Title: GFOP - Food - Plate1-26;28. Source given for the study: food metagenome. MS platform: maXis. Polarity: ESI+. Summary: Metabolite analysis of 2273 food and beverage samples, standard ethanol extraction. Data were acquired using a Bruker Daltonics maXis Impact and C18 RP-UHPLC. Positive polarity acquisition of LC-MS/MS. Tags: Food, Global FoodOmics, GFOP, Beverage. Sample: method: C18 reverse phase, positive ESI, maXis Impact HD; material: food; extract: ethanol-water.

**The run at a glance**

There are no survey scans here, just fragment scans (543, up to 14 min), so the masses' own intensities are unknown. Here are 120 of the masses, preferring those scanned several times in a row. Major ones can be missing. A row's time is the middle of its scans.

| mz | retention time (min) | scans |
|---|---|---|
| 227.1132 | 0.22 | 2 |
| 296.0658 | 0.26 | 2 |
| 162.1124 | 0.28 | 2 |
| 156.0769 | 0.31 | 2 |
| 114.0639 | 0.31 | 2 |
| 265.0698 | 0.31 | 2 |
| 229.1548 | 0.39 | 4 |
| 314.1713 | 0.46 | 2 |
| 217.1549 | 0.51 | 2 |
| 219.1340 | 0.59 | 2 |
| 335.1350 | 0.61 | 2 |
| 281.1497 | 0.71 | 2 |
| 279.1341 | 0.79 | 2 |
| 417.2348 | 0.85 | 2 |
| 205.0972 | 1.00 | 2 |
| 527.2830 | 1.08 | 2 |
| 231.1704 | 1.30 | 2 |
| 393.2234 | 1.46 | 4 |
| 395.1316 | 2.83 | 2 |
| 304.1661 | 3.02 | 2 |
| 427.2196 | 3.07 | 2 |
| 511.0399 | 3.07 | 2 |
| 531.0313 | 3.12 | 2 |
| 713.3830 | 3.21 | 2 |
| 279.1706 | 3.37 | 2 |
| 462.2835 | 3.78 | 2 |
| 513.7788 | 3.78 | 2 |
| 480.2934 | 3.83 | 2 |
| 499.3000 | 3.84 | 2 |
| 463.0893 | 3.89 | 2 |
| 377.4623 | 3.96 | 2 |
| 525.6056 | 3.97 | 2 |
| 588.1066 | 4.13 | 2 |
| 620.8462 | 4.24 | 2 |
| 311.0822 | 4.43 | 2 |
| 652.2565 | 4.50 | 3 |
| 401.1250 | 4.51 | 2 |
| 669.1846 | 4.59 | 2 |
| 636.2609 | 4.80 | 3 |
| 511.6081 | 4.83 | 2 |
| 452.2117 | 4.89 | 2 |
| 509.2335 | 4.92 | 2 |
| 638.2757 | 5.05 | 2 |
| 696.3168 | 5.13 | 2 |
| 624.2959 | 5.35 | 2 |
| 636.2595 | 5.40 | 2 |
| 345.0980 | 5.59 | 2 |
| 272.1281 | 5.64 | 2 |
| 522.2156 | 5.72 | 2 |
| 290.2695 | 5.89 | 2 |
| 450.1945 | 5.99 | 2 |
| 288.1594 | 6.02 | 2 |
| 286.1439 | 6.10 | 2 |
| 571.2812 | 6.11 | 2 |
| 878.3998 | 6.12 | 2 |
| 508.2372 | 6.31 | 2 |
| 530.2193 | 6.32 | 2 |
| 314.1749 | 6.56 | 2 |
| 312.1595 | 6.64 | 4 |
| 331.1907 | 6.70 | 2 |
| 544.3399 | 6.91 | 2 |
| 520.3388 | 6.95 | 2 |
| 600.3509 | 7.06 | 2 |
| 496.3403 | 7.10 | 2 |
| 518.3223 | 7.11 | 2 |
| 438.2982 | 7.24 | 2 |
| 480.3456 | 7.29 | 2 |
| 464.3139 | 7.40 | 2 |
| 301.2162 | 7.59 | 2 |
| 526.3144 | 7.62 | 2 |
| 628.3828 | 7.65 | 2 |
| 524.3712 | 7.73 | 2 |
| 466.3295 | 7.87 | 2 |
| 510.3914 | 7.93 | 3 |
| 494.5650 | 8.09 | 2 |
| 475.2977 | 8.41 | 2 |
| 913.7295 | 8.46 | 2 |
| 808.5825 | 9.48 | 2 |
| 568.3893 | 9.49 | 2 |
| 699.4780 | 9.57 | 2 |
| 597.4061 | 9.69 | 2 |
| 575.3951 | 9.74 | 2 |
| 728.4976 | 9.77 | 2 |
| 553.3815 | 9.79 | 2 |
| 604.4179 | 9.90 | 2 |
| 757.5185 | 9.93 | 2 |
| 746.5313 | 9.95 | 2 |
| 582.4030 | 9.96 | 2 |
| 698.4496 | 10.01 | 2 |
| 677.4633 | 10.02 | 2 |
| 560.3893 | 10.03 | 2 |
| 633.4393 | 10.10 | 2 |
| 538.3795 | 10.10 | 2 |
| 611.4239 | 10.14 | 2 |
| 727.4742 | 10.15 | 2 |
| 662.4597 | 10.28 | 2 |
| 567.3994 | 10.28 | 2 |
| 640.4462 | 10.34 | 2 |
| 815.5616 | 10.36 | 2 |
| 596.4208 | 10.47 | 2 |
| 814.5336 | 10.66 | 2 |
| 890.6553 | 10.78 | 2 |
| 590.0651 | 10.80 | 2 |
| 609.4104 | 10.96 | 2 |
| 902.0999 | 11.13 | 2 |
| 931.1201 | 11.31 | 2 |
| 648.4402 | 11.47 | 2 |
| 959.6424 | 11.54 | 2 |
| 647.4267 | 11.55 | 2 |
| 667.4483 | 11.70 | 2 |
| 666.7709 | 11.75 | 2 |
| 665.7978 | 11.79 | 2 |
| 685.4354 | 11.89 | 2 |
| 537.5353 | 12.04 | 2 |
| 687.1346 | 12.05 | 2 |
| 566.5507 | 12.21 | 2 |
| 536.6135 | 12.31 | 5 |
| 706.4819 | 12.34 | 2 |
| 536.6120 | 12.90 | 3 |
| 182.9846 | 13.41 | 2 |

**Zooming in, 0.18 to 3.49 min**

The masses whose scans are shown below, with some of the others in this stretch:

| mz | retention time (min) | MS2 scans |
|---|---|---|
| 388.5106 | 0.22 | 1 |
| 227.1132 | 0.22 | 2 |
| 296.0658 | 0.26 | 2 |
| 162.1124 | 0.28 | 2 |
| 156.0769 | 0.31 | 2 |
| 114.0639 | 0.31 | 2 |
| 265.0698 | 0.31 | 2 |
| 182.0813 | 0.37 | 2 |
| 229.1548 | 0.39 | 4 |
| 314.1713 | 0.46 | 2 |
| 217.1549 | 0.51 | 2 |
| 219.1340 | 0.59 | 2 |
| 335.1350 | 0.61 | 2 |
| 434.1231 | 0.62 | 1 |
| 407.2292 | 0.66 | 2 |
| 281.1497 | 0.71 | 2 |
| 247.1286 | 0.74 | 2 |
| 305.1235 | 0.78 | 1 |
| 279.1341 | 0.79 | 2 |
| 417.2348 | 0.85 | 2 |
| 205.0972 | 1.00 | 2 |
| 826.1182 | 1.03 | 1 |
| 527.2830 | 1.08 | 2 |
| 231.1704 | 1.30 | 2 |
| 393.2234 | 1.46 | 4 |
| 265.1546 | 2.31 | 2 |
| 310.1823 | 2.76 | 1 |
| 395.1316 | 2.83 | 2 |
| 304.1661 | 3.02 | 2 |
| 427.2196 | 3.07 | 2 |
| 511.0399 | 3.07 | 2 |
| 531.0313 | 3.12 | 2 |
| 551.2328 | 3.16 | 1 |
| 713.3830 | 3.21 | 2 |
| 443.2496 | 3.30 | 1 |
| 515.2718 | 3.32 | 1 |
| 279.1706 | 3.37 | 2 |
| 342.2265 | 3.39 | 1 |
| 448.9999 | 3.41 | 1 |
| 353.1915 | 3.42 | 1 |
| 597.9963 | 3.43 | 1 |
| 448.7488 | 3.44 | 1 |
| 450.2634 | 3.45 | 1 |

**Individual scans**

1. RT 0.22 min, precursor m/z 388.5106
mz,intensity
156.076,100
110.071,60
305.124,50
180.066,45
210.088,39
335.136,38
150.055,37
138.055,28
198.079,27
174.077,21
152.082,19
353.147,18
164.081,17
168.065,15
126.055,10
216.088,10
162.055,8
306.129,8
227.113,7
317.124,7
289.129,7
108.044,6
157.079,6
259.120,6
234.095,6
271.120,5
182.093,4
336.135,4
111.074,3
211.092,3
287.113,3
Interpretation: Fragments with one fitting formula: 168.065 C8H10NO3+, 156.076 C6H10N3O2+, 138.055 C7H8NO2+, 126.055 C6H8NO2+, 110.071 C5H8N3+.

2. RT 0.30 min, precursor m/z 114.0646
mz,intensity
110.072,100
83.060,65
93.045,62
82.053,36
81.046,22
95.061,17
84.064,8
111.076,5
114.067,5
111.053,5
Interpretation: Fragments with one fitting formula: 83.060 C4H7N2+.

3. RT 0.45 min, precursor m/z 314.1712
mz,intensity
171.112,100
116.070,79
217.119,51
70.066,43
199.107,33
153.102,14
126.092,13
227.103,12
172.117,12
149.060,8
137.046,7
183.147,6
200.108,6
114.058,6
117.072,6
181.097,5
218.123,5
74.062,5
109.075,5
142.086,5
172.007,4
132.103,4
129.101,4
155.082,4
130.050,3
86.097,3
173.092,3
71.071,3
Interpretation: Fragments with one fitting formula: 153.102 C8H13N2O+, 70.066 C4H8N+.

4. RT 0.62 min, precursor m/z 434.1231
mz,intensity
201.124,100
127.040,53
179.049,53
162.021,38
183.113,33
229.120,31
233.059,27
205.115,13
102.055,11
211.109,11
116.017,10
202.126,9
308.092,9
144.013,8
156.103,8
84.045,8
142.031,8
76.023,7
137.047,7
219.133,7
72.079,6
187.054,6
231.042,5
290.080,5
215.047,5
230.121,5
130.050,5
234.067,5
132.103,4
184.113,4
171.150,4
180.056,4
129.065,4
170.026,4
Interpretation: Likely formula C16H23N3O9S ([M+H]+, ion C16H24N3O9S+). A better scan would help confirm this. (p = 0.79).
Annotated peaks: m/z 84.045 C4H6NO+ | m/z 102.055 C4H8NO2+ | m/z 116.017 C4H6NOS+ | m/z 127.040 C6H7O3+ | m/z 130.050 C5H8NO3+ | m/z 132.103 C6H14NO2+ | m/z 171.150 C9H19N2O+ | m/z 180.056 C11H6N3+ | m/z 183.113 C9H15N2O2+ | m/z 184.113 C13H14N+ | m/z 211.109 C10H15N2O3+ | m/z 290.080 C10H16N3O5S+

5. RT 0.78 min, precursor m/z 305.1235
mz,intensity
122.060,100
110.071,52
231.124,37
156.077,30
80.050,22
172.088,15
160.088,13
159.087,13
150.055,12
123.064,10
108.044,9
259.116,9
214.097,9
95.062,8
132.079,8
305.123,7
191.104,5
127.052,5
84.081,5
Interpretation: Likely formula C14H16N4O4 ([M+H]+, ion C14H17N4O4+). (p = 0.83).
Chance of each structure for C14H16N4O4 [M+H]+: 0.14 O=Cc1cccn1CCC(=O)NC(Cc1cnc[nH]1)C(=O)O (in silico) | 0.03 CC(=O)c1cccn1CC(=O)NC(Cc1cnc[nH]1)C(=O)O (in silico) | 0.83 something else
Annotated peaks: m/z 80.050 C5H6N+ | m/z 84.081 C5H10N+ | m/z 108.044 C6H6NO+ | m/z 110.071 C5H8N3+ | m/z 122.060 C7H8NO+ | m/z 150.055 C8H8NO2+ | m/z 156.077 C6H10N3O2+ | m/z 159.087 C5H11N4O2+ | m/z 160.088 C11H12O+• | m/z 172.088 C12H12O+• | m/z 214.097 C12H12N3O+ (C2H5NO3 lost) | m/z 231.124 C12H15N4O+ (C2H2O3 lost) | m/z 305.123 C14H17N4O4+ (precursor)

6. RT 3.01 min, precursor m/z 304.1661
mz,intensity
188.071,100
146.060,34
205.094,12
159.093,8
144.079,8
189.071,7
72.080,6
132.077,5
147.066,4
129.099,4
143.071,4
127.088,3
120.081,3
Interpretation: [M+H]+ of C16H21N3O3; a weak lead is Val-trp, CC(C)C(N)C(=O)NC(Cc1c[nH]c2ccccc12)C(=O)O or something close to it. (p = 0.62). Class: Carboxylic acids and derivatives.
Annotated peaks: m/z 72.080 C4H10N+ | m/z 132.077 C4H10N3O2+ | m/z 146.060 C9H8NO+ | m/z 188.071 C11H10NO2+

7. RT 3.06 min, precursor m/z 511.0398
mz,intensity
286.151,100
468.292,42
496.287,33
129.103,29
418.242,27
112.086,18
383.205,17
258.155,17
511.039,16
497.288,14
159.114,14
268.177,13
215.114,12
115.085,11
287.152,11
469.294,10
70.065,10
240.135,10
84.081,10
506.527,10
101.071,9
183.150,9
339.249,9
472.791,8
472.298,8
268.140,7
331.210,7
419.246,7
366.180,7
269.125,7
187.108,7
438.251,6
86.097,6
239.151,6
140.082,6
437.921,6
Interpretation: Fragments with one fitting formula: 140.082 C6H10N3O+, 129.103 C6H13N2O+, 101.071 C4H9N2O+, 86.097 C5H12N+, 84.081 C5H10N+, 70.065 C4H8N+.

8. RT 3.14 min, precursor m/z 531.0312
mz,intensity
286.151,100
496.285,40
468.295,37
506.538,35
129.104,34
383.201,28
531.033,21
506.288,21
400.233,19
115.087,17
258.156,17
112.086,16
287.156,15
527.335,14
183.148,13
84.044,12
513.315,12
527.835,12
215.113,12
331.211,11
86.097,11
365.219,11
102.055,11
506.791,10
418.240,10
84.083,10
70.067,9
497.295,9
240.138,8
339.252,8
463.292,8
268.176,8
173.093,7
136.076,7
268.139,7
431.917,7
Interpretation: Fragments with one fitting formula: 136.076 C8H10NO+, 115.087 C5H11N2O+, 102.055 C4H8NO2+, 86.097 C5H12N+, 84.044 C4H6NO+.

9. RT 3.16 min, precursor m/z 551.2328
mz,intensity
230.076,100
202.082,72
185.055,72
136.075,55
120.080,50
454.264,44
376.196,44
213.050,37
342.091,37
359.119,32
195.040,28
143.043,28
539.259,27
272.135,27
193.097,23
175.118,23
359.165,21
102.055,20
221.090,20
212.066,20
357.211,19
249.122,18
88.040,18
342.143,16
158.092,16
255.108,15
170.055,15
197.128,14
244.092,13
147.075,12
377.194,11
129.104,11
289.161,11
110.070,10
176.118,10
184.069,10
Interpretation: Fragments with one fitting formula: 170.055 C6H8N3O3+, 158.092 C6H12N3O2+, 102.055 C4H8NO2+, 88.040 C3H6NO2+.

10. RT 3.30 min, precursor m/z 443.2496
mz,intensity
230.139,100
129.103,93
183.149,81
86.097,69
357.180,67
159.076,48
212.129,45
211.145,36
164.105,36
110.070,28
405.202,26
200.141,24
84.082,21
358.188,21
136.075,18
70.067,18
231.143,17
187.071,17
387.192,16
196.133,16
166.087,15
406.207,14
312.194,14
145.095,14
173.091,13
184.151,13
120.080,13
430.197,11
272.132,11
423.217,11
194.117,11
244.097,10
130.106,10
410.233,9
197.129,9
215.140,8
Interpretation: Fragments with one fitting formula: 159.076 C6H11N2O3+, 136.075 C8H10NO+, 129.103 C6H13N2O+, 86.097 C5H12N+.

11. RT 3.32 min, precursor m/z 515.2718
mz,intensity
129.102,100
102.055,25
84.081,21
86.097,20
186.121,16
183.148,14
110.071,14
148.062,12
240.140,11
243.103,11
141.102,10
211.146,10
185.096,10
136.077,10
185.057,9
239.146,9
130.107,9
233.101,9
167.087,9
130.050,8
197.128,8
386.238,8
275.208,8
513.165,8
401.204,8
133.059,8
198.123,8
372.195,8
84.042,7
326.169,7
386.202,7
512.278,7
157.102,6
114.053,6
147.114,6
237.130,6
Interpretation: Fragments with one fitting formula: 130.050 C5H8NO3+, 110.071 C5H8N3+, 102.055 C4H8NO2+, 84.081 C5H10N+.

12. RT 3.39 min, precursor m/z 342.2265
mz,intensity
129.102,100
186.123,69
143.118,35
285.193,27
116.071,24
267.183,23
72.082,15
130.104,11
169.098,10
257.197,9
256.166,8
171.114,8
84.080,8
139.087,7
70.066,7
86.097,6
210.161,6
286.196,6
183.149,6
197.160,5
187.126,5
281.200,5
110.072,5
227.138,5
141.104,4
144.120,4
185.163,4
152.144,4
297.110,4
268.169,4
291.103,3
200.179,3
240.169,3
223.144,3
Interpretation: Fragments with one fitting formula: 143.118 C7H15N2O+, 139.087 C7H11N2O+, 129.102 C6H13N2O+, 116.071 C5H10NO2+, 86.097 C5H12N+, 70.066 C4H8N+.

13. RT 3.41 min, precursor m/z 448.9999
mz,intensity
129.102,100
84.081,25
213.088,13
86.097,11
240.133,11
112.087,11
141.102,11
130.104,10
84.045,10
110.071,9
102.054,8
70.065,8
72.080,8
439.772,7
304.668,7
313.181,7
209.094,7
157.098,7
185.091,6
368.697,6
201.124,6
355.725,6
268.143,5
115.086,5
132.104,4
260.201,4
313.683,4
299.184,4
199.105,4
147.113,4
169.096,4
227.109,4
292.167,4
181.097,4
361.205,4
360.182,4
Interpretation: Fragments with one fitting formula: 141.102 C7H13N2O+, 115.086 C5H11N2O+, 110.071 C5H8N3+, 86.097 C5H12N+, 84.081 C5H10N+, 84.045 C4H6NO+, 72.080 C4H10N+, 70.065 C4H8N+.

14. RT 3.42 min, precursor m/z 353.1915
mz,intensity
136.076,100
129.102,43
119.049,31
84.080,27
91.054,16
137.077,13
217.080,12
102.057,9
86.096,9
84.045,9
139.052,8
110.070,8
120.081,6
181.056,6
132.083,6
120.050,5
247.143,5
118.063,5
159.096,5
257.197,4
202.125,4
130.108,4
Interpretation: Fragments with one fitting formula: 136.076 C8H10NO+, 120.081 C8H10N+, 91.054 C7H7+, 86.096 C5H12N+, 84.080 C5H10N+, 84.045 C4H6NO+.

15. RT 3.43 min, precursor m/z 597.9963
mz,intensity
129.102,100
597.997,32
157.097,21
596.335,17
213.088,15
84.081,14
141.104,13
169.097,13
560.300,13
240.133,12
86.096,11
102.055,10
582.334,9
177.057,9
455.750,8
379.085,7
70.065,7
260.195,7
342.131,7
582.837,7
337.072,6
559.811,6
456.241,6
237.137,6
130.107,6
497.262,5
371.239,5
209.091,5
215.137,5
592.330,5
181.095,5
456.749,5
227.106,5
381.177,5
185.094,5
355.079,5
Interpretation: Fragments with one fitting formula: 157.097 C7H13N2O2+, 129.102 C6H13N2O+, 102.055 C4H8NO2+, 86.096 C5H12N+, 84.081 C5H10N+, 70.065 C4H8N+.

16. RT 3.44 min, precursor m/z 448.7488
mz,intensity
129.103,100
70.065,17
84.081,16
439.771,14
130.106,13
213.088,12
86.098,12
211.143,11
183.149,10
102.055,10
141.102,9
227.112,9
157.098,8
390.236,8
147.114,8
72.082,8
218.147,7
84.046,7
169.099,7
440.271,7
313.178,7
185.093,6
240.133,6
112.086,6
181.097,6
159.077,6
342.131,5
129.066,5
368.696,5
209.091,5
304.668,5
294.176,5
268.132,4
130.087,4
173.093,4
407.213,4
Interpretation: Fragments with one fitting formula: 159.077 C6H11N2O3+, 141.102 C7H13N2O+, 129.103 C6H13N2O+, 102.055 C4H8NO2+, 84.081 C5H10N+, 70.065 C4H8N+.

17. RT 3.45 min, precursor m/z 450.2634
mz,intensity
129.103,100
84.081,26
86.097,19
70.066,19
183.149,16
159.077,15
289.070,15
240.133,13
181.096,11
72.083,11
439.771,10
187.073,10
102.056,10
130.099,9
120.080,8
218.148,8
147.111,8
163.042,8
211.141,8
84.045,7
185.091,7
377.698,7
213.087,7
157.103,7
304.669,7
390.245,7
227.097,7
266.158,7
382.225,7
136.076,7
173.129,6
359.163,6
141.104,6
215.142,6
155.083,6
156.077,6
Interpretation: Ion formula probably C21H41NO7P+. This spectrum alone may not be enough to confirm it. Much of the strong signal is not assigned to this ion.

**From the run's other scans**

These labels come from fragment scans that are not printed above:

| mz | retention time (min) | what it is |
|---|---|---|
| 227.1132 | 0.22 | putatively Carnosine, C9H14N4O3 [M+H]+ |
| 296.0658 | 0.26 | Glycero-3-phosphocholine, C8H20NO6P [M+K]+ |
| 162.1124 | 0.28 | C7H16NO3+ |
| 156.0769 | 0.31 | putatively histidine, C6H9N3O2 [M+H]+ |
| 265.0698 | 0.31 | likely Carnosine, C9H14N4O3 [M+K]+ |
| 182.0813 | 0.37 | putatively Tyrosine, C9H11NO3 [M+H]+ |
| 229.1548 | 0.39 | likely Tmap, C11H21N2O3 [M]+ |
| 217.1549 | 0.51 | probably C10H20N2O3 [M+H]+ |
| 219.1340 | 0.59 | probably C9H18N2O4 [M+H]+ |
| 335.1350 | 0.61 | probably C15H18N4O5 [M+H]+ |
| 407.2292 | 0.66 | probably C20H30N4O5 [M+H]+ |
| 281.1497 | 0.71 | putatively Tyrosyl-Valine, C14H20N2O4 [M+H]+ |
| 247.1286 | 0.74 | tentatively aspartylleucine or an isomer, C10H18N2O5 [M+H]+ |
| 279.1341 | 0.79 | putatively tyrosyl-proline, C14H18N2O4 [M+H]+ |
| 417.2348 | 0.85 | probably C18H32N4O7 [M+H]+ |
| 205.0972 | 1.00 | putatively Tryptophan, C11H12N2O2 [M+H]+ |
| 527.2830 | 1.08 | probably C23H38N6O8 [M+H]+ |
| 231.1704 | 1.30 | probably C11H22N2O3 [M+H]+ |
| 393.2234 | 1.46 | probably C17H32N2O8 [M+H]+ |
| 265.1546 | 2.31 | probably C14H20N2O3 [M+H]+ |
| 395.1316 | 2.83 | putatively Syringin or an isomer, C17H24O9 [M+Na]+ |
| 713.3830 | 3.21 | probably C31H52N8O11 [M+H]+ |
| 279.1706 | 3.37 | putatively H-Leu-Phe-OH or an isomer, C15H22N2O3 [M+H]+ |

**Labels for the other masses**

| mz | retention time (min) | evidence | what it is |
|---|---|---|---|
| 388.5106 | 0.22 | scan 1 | unknown |
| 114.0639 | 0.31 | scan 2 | unknown |
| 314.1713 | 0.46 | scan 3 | unknown |
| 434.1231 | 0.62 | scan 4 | probably C16H23N3O9S [M+H]+ |
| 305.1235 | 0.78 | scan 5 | probably C14H16N4O4 [M+H]+ |
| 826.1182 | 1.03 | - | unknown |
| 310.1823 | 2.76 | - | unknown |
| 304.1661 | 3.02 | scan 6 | tentatively Val-trp or an isomer, C16H21N3O3 [M+H]+ |
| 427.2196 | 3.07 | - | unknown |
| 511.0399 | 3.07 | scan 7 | unknown |
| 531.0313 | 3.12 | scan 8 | unknown |
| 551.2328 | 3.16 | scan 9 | unknown |
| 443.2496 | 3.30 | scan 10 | unknown |
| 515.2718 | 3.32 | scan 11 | unknown |
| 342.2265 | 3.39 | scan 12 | unknown |
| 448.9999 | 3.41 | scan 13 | unknown |
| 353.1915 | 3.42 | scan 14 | unknown |
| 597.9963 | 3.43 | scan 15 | unknown |
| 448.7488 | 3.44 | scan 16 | unknown |
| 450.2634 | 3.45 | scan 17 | tentatively C21H41NO7P+ (the spectrum may be mixed) |